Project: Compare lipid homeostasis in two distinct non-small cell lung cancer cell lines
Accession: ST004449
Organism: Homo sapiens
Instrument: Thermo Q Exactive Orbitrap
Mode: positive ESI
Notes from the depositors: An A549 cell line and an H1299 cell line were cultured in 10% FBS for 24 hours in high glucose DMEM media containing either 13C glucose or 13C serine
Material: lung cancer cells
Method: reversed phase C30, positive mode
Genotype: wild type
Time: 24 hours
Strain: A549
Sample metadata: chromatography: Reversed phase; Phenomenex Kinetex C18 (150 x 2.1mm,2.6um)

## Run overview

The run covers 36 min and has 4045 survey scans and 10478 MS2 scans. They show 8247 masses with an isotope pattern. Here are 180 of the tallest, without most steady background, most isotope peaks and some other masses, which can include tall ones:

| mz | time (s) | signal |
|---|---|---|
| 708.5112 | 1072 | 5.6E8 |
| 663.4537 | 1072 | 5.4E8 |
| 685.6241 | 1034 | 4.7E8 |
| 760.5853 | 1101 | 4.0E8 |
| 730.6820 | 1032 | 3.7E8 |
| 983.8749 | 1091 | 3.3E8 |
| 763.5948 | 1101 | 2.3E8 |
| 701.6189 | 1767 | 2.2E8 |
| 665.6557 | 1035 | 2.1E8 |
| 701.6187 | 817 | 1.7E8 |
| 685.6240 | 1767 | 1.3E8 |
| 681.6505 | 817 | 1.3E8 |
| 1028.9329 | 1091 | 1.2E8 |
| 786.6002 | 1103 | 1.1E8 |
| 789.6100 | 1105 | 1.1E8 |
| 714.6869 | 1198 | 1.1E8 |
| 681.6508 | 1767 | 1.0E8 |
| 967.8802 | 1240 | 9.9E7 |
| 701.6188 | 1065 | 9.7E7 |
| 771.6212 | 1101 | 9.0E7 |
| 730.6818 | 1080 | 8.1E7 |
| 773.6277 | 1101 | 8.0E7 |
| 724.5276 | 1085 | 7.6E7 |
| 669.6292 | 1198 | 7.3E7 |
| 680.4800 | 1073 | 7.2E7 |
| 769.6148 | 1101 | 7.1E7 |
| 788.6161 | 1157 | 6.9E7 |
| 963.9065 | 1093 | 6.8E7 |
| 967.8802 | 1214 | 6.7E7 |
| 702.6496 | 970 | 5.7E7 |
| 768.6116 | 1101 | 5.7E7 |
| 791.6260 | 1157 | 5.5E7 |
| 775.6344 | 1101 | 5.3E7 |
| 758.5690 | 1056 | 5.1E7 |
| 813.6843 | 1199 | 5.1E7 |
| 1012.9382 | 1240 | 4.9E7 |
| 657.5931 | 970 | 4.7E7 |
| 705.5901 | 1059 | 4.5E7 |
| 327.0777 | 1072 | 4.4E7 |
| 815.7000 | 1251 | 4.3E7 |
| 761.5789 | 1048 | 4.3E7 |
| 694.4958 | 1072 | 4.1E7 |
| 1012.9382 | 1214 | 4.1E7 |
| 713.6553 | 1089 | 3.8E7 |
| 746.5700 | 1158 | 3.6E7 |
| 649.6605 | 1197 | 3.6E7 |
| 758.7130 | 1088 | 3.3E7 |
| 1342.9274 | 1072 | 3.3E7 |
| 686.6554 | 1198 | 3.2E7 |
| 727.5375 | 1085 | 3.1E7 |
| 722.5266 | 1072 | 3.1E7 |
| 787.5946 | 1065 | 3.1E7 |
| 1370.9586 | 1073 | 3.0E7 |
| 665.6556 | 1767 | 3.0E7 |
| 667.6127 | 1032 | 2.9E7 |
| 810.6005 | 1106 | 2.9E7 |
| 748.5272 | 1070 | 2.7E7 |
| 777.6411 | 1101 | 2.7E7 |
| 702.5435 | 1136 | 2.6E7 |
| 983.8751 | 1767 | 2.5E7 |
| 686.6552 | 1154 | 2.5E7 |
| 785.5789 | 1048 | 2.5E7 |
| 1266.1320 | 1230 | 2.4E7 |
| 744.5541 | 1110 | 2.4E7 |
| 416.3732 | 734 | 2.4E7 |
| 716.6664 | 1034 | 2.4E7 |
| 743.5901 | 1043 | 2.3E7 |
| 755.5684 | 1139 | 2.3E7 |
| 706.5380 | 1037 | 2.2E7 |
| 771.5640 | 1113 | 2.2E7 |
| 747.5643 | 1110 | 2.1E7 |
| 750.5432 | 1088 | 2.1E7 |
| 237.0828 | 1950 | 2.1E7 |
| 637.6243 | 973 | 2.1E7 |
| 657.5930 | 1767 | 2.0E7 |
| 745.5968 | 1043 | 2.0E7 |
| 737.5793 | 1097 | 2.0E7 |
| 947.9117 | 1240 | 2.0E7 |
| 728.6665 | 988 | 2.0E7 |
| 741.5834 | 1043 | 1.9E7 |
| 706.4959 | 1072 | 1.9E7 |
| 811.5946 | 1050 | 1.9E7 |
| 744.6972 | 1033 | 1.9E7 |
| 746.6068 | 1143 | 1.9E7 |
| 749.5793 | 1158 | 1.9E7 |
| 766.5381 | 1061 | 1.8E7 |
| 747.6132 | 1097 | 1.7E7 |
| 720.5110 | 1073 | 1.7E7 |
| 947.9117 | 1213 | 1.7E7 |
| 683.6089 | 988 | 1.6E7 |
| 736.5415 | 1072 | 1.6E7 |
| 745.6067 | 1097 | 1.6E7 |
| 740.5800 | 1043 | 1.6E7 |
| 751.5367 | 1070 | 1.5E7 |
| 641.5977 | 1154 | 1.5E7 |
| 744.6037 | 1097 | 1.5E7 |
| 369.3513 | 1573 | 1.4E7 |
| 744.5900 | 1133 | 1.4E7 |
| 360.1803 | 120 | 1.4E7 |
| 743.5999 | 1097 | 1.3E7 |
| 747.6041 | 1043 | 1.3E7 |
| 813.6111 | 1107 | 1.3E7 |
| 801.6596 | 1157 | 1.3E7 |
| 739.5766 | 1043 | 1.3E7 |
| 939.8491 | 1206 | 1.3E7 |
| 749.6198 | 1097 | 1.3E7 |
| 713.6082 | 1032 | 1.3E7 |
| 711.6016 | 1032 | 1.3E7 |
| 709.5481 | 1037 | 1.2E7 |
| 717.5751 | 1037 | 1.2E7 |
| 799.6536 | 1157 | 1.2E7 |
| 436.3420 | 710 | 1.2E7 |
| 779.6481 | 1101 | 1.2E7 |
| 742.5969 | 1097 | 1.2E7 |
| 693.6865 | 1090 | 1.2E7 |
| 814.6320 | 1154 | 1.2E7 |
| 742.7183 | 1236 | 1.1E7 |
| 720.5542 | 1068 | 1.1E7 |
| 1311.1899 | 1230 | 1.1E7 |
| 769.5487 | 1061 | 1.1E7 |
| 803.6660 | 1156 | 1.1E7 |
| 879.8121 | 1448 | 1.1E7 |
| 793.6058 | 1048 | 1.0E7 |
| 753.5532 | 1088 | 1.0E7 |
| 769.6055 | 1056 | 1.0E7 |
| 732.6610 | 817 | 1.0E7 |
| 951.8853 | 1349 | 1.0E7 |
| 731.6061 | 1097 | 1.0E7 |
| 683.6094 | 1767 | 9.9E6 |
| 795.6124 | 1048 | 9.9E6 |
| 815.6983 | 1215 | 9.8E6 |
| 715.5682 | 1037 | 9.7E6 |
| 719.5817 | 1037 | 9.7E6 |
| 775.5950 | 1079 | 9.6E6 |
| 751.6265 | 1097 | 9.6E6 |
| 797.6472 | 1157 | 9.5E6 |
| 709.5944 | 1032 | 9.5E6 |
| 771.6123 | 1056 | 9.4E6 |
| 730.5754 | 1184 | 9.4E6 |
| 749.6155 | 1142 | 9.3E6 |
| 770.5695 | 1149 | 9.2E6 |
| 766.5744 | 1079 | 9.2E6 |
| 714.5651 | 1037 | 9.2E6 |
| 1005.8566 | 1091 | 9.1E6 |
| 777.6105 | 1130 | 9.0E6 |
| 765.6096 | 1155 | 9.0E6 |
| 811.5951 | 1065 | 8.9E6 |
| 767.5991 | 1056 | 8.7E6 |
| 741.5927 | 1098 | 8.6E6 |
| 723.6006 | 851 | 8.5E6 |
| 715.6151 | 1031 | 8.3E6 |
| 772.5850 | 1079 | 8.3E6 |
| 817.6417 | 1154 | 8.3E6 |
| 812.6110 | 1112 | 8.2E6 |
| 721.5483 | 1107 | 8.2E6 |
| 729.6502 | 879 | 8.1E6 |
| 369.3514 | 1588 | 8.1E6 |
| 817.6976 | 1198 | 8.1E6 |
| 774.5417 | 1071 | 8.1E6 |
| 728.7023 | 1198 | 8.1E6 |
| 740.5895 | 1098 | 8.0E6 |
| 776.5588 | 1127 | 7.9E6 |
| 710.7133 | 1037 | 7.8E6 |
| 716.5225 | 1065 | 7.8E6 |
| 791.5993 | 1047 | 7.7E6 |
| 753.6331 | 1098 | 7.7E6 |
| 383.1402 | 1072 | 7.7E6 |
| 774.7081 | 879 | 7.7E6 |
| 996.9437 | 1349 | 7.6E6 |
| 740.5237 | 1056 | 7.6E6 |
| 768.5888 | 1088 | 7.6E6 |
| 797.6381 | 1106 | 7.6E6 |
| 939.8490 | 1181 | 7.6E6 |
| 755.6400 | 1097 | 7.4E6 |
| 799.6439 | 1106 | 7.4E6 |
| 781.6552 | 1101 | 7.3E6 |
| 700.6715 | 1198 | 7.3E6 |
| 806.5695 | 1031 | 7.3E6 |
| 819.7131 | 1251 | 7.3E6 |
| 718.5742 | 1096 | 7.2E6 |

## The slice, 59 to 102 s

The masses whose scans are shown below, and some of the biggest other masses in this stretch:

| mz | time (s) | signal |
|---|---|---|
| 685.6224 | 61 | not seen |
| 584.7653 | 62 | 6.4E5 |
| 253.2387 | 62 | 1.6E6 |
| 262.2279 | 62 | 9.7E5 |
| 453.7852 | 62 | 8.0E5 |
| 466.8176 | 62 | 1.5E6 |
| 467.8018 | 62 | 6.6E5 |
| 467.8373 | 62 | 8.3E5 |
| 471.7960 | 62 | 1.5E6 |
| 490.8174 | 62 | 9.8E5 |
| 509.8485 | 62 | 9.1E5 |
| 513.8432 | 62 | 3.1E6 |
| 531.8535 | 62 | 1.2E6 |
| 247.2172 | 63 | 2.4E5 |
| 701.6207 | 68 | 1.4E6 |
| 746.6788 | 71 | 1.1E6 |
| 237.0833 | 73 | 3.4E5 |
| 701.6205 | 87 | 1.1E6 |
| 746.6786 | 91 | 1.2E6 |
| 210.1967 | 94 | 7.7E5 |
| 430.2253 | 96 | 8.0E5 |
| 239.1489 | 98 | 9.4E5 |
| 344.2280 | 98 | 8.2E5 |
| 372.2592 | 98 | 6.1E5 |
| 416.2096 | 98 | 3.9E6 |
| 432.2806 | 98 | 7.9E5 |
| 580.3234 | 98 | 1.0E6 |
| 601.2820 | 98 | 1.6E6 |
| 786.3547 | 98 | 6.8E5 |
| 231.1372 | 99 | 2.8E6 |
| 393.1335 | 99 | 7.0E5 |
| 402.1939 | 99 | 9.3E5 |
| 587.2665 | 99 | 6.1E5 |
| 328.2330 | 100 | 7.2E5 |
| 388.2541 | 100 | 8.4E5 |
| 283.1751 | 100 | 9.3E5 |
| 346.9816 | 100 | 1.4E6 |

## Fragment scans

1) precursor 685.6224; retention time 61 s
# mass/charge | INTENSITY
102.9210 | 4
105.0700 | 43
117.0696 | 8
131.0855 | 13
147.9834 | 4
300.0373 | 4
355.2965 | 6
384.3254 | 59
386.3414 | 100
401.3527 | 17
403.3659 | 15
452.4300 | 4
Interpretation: Ion formula probably C44H81N2O3+. (p = 0.67).
Possible structures for C44H80N2O3 [M+H]+ (probability): CCCCCCCCCCCCCCCCCC(=O)NCc1cccc(CNC(=O)CCCCCCCCCCC(O)CCCCCC)c1: 0.15; CCCCCCCCCCCCCCCCCC(=O)NCc1ccc(CNC(=O)CCCCCCCCCCC(O)CCCCCC)cc1 (in silico): 0.04; none of these: 0.81
Peaks: 105.0700: C8H9+; 117.0696: C9H9+; 131.0855: C10H11+; 355.2965: C20H39N2O3+; 384.3254: C26H42NO+; 386.3414: C26H44NO+; 401.3527: C26H45N2O+; 403.3659: C26H47N2O+

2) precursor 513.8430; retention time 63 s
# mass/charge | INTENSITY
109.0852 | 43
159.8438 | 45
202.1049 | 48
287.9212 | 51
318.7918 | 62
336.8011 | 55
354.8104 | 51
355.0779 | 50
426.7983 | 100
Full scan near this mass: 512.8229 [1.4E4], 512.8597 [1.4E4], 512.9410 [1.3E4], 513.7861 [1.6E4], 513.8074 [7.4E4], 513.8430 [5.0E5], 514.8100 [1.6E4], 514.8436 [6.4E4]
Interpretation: Likely inorganic or metal-containing ion. (p = 0.65)

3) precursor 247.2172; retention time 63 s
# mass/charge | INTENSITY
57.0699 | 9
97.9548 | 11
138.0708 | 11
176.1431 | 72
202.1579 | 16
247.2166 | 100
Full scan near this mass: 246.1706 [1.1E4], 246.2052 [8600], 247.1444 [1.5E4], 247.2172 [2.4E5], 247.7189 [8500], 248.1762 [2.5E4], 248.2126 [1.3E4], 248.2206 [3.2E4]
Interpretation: Ion formula probably C16H27N2+. (p = 0.74).
Possible structures for C16H26N2 [M+H]+ (probability): pimetine, CN(C)CCN1CCC(Cc2ccccc2)CC1: 0.19; none of these: 0.81
Peaks: 57.0699: C4H9+ (loss of C12H18N2); 176.1431: C12H18N+ (loss of C4H9N); 202.1579: C14H20N+ (loss of C2H7N); 247.2166: C16H27N2+ (precursor)

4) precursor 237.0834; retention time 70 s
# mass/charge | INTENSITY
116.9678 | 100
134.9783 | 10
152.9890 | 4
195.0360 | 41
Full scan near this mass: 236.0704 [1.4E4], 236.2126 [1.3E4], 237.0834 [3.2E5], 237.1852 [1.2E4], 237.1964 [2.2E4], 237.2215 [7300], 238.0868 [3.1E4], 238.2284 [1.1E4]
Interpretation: Likely inorganic or metal-containing ion. (p = 0.93)

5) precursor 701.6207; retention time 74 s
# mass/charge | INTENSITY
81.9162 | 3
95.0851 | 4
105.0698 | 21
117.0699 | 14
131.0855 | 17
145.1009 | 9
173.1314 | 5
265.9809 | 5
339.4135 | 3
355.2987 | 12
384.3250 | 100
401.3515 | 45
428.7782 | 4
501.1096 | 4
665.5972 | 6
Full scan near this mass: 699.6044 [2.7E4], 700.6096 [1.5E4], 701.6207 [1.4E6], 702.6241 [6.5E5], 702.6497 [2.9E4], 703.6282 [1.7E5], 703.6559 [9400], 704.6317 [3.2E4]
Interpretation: Tentatively CCCCCCC(O)CCCCCCCCCCC(=O)NCc1cccc(CNC(=O)CCCCCCCCCCC(O)CCCCCC)c1 or a related isomer (C44H80N2O4, [M+H]+). (p = 0.53). Likely class: Fatty Acyls.
Peaks: 105.0698: C8H9+; 117.0699: C9H9+; 131.0855: C10H11+; 145.1009: C11H13+; 173.1314: C13H17+; 355.2987: C25H39O+; 384.3250: C26H42NO+; 401.3515: C26H45N2O+; 665.5972: C44H77N2O2+ (loss of 2 H2O)

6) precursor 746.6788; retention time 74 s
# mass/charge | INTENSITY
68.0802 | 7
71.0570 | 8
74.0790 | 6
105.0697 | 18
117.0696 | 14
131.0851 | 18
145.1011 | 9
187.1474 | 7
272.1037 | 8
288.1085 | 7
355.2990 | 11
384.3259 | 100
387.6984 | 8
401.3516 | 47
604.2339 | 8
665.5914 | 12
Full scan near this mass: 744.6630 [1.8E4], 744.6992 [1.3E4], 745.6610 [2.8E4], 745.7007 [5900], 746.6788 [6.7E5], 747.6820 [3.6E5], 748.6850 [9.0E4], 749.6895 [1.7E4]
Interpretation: Low-mass fragments fit 145.1011 C11H13+, 131.0851 C10H11+, 117.0696 C9H9+, 105.0697 C8H9+. Ranked ion formulas (unconfirmed): C44H93NO5P+, score 0.29. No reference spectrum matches.

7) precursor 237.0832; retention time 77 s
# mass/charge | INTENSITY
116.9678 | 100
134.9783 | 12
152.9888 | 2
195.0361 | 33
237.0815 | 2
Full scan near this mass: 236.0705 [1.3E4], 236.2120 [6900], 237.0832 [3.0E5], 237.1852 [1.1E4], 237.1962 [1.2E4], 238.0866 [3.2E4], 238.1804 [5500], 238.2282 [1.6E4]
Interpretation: Likely inorganic or metal-containing ion. (p = 0.93)

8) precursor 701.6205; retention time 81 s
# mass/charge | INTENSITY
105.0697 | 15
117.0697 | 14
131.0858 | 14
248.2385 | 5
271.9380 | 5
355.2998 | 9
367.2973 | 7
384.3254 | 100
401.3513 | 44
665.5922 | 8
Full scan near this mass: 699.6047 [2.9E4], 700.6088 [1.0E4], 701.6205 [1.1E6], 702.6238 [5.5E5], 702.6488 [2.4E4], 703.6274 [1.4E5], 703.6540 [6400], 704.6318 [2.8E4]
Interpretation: Tentatively CCCCCCC(O)CCCCCCCCCCC(=O)NCc1cccc(CNC(=O)CCCCCCCCCCC(O)CCCCCC)c1 or a related isomer (C44H80N2O4, [M+H]+). (p = 0.53). Likely class: Fatty Acyls.
Peaks: 105.0697: C8H9+; 117.0697: C9H9+; 131.0858: C10H11+; 355.2998: C25H39O+; 367.2973: C26H39O+; 384.3254: C26H42NO+; 401.3513: C26H45N2O+

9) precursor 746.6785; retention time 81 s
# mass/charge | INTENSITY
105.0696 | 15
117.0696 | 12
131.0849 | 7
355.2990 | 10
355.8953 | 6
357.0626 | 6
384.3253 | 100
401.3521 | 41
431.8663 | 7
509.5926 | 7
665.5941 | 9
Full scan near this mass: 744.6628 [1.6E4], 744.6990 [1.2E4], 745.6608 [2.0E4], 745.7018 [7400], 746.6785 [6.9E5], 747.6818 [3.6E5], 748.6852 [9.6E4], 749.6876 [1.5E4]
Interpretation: Low-mass fragments fit 131.0849 C10H11+, 117.0696 C9H9+, 105.0696 C8H9+. Ranked ion formulas (unconfirmed): C44H93NO5P+, score 0.45. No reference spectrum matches.

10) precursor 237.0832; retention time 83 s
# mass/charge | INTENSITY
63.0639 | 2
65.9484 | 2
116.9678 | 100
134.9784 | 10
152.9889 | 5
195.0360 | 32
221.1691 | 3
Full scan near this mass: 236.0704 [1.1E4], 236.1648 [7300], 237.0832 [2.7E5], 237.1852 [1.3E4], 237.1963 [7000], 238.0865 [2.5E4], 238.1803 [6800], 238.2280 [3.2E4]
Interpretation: Likely inorganic or metal-containing ion. (p = 0.93)

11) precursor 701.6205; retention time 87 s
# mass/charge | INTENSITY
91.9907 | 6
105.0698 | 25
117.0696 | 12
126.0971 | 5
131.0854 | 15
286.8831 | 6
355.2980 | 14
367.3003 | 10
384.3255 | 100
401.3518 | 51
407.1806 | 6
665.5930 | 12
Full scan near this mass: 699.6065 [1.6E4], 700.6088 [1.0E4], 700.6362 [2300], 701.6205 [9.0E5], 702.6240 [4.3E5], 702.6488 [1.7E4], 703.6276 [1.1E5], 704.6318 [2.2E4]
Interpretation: Tentatively CCCCCCC(O)CCCCCCCCCCC(=O)NCc1cccc(CNC(=O)CCCCCCCCCCC(O)CCCCCC)c1 or a related isomer (C44H80N2O4, [M+H]+). (p = 0.52). Likely class: Fatty Acyls.
Peaks: 105.0698: C8H9+; 117.0696: C9H9+; 131.0854: C10H11+; 355.2980: C25H39O+; 367.3003: C26H39O+; 384.3255: C26H42NO+; 401.3518: C26H45N2O+

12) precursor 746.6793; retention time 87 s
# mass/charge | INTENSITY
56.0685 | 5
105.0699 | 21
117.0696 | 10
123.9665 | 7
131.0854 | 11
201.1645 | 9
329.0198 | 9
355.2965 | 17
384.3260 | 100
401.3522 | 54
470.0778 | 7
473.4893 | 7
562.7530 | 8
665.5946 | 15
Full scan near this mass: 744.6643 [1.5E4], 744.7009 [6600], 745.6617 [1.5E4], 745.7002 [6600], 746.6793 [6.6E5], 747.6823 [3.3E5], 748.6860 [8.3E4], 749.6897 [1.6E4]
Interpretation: Low-mass fragments fit 131.0854 C10H11+, 117.0696 C9H9+, 105.0699 C8H9+. No formula scored well. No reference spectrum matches.

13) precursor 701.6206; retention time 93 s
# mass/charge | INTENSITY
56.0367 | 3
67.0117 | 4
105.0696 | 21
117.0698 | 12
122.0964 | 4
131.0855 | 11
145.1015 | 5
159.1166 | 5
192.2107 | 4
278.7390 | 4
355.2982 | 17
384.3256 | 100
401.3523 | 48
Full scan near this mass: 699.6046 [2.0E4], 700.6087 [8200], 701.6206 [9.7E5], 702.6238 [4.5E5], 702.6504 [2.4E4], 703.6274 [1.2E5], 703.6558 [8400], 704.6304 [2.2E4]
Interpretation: Tentatively CCCCCCC(O)CCCCCCCCCCC(=O)NCc1cccc(CNC(=O)CCCCCCCCCCC(O)CCCCCC)c1 or a related isomer (C44H80N2O4, [M+H]+). (p = 0.53).
Peaks: 105.0696: C8H9+; 117.0698: C9H9+; 122.0964: C8H12N+; 131.0855: C10H11+; 145.1015: C11H13+; 159.1166: C12H15+; 355.2982: C25H39O+; 384.3256: C26H42NO+; 401.3523: C26H45N2O+

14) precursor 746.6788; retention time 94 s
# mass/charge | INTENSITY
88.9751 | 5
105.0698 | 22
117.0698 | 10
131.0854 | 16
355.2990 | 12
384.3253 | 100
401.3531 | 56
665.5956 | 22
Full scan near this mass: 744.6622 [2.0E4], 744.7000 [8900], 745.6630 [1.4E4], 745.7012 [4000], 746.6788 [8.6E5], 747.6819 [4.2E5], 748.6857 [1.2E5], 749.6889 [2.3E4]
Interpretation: Low-mass fragments fit 131.0854 C10H11+, 117.0698 C9H9+, 105.0698 C8H9+. Ranked ion formulas (unconfirmed): C44H93NO5P+, score 0.39. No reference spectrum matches.

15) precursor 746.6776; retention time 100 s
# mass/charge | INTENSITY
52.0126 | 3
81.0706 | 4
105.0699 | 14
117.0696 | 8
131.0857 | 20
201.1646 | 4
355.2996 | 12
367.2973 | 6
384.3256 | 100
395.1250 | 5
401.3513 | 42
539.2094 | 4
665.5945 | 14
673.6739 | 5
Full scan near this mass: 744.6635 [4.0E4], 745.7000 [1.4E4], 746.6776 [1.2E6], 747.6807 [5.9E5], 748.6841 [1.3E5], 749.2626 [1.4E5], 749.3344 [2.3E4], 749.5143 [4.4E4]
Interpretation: Low-mass fragments fit 131.0857 C10H11+, 117.0696 C9H9+, 105.0699 C8H9+. No formula scored well. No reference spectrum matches.

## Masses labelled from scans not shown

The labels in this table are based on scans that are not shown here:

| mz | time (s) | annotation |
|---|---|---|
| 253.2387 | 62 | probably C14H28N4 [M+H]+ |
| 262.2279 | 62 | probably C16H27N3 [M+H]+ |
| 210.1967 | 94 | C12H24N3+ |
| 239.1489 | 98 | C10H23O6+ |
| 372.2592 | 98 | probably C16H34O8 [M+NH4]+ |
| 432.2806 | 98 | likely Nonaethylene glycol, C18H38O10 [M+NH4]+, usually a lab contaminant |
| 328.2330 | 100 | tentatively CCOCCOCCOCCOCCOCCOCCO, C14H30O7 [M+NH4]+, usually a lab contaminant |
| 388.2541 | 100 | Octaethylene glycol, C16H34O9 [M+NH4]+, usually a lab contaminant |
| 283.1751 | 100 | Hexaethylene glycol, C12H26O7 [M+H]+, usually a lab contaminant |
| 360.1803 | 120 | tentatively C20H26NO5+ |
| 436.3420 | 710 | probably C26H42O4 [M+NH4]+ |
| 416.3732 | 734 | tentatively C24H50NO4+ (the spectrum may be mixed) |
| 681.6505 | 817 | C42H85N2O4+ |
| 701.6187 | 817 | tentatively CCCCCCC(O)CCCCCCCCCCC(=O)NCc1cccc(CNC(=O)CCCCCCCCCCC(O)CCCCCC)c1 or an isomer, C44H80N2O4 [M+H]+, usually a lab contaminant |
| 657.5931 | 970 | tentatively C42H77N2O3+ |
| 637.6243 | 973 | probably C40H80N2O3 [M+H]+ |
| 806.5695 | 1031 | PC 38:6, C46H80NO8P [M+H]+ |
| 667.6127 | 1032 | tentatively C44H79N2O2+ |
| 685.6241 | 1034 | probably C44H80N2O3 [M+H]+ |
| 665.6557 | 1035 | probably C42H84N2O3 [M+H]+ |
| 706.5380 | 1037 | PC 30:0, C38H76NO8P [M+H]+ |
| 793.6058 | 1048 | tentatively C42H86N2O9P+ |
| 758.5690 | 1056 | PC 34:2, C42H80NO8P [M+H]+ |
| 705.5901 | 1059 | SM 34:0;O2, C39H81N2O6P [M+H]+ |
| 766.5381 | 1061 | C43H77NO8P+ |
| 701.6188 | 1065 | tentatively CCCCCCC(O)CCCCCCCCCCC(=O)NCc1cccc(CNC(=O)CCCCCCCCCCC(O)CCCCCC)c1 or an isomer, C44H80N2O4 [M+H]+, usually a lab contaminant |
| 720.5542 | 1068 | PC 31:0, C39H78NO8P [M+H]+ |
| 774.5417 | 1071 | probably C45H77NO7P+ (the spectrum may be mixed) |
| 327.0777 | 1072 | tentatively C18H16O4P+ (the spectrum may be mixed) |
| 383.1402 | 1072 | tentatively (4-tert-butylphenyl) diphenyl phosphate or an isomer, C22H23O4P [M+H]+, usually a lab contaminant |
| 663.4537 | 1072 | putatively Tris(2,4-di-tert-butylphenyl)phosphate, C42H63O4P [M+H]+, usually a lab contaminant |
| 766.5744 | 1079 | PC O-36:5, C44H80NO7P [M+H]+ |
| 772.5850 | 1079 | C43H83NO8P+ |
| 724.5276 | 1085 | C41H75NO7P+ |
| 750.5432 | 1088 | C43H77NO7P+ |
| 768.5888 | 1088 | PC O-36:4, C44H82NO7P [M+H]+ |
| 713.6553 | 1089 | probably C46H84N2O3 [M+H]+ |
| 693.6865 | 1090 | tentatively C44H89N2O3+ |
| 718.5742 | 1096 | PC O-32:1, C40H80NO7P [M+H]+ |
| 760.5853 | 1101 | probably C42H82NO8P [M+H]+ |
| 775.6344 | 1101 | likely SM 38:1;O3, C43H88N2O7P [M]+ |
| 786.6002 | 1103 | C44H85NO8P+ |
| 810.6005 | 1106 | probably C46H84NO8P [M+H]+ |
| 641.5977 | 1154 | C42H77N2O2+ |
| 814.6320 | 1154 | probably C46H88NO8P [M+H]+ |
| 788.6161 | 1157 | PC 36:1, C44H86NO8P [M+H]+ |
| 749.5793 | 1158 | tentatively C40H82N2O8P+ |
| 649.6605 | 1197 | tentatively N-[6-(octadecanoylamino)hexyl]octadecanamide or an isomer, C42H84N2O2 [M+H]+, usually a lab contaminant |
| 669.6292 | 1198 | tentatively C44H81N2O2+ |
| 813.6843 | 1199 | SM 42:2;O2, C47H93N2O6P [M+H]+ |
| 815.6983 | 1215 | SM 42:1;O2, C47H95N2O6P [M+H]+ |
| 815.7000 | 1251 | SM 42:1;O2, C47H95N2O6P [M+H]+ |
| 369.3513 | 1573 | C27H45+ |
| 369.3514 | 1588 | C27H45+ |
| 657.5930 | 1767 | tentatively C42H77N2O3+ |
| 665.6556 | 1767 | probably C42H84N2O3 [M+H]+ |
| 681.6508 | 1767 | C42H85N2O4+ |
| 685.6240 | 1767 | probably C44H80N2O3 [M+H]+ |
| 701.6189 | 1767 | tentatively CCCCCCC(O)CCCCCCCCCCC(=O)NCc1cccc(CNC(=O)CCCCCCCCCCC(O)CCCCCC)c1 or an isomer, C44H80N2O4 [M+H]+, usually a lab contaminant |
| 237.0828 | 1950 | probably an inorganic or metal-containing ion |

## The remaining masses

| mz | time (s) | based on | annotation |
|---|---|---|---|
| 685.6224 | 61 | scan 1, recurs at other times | tentatively C44H81N2O3+ (not in the survey scan, so doubtful) (perhaps background, or a peak's tail) |
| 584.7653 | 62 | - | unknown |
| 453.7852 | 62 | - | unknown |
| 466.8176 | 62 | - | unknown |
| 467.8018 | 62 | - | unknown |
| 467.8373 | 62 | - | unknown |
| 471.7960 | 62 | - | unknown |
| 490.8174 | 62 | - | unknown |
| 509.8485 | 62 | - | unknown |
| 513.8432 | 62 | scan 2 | probably an inorganic or metal-containing ion |
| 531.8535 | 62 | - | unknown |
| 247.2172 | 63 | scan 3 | tentatively C16H27N2+ |
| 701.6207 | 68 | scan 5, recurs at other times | tentatively CCCCCCC(O)CCCCCCCCCCC(=O)NCc1cccc(CNC(=O)CCCCCCCCCCC(O)CCCCCC)c1 or an isomer, C44H80N2O4 [M+H]+, usually a lab contaminant (perhaps background, or a peak's tail) |
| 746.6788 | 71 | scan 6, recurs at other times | unknown (perhaps background, or a peak's tail) |
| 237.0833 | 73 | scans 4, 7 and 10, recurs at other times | probably an inorganic or metal-containing ion (perhaps background, or a peak's tail) |
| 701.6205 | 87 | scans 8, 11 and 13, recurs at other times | tentatively CCCCCCC(O)CCCCCCCCCCC(=O)NCc1cccc(CNC(=O)CCCCCCCCCCC(O)CCCCCC)c1 or an isomer, C44H80N2O4 [M+H]+, usually a lab contaminant (perhaps background, or a peak's tail) |
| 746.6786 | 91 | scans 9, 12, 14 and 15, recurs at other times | unknown (perhaps background, or a peak's tail) |
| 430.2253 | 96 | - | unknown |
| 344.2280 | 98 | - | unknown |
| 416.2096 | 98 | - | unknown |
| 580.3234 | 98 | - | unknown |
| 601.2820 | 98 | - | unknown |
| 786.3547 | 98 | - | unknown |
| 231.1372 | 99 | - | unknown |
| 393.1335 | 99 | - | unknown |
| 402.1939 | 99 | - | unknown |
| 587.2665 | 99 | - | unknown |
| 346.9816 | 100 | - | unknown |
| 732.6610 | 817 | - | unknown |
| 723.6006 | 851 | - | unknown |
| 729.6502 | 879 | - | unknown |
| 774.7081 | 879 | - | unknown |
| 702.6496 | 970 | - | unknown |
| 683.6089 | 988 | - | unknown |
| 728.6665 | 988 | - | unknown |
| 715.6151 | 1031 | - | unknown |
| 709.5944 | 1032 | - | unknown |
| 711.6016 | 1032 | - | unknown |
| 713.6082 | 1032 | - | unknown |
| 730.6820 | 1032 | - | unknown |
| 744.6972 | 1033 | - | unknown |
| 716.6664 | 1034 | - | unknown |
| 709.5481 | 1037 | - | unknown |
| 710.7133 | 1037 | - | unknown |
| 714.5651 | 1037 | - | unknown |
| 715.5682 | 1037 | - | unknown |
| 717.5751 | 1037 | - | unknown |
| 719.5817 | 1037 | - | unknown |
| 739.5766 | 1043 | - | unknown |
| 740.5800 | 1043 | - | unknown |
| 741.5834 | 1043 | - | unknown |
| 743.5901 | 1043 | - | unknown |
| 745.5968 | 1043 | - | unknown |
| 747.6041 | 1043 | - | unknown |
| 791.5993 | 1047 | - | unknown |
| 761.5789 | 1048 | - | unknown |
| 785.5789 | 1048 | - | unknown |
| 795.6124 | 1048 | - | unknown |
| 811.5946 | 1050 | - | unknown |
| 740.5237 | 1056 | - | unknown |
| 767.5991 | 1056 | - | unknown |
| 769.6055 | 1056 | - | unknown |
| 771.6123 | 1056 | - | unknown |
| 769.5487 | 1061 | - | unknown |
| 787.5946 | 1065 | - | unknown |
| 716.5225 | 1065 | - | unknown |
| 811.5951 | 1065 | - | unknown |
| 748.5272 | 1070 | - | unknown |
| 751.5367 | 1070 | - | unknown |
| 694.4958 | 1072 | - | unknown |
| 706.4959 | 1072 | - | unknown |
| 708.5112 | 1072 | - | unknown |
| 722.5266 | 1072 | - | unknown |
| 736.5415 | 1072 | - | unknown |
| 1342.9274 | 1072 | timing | probably [2M+NH4]+ of the molecule that gives 663.4537 (putatively Tris(2,4-di-tert-butylphenyl)phosphate), usually a lab contaminant |
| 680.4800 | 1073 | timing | probably [M+NH4]+ of the molecule that gives 663.4537 (putatively Tris(2,4-di-tert-butylphenyl)phosphate), usually a lab contaminant |
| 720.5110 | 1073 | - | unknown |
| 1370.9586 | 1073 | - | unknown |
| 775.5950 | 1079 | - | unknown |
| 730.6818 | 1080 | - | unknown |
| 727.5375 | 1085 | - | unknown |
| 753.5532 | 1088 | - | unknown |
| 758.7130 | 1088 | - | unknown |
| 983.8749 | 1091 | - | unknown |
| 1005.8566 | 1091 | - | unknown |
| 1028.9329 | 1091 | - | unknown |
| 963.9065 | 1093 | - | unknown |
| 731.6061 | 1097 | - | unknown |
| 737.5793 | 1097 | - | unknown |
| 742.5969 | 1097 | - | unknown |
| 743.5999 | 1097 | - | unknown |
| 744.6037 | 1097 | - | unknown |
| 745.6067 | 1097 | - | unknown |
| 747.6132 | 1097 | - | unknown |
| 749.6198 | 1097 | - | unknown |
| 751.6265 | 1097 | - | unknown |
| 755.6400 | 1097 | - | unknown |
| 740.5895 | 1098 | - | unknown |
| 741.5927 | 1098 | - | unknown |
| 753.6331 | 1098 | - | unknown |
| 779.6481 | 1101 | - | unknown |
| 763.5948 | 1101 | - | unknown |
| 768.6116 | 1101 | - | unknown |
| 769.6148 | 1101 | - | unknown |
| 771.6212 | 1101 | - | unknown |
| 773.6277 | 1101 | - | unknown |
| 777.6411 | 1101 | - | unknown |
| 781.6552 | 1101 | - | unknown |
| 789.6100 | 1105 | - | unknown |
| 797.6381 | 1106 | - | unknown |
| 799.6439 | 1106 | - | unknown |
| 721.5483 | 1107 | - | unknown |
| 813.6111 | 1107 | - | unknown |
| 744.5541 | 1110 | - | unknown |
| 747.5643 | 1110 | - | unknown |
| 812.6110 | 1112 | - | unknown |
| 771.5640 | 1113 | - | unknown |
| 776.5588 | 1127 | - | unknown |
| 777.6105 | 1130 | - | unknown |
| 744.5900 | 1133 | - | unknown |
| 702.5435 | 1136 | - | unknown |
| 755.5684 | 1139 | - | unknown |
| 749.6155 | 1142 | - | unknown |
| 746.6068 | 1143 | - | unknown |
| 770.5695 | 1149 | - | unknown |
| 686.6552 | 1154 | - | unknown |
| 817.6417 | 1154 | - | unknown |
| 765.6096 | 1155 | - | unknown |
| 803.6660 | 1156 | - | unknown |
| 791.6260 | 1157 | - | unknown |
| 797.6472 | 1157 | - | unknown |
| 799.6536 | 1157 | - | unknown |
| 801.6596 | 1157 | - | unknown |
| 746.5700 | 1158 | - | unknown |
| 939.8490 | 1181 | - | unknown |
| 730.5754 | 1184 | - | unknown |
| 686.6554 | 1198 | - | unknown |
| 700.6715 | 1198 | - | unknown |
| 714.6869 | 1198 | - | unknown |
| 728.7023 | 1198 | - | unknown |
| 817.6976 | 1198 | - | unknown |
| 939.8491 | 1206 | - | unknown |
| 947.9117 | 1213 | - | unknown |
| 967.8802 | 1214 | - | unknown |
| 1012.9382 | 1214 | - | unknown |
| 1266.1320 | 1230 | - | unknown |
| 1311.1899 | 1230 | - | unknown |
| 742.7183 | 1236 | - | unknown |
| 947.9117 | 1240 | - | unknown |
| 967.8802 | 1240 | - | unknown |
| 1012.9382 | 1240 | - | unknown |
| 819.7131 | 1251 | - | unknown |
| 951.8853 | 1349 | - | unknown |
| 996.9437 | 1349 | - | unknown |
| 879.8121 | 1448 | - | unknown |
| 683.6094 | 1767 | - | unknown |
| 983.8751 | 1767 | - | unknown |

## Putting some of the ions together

- At 1072 s, 3 masses probably come from one molecule, putatively Tris(2,4-di-tert-butylphenyl)phosphate (C42H63O4P), usually a lab contaminant: 663.4537 [M+H]+, 680.4800 [M+NH4]+ and 1342.9274 [2M+NH4]+.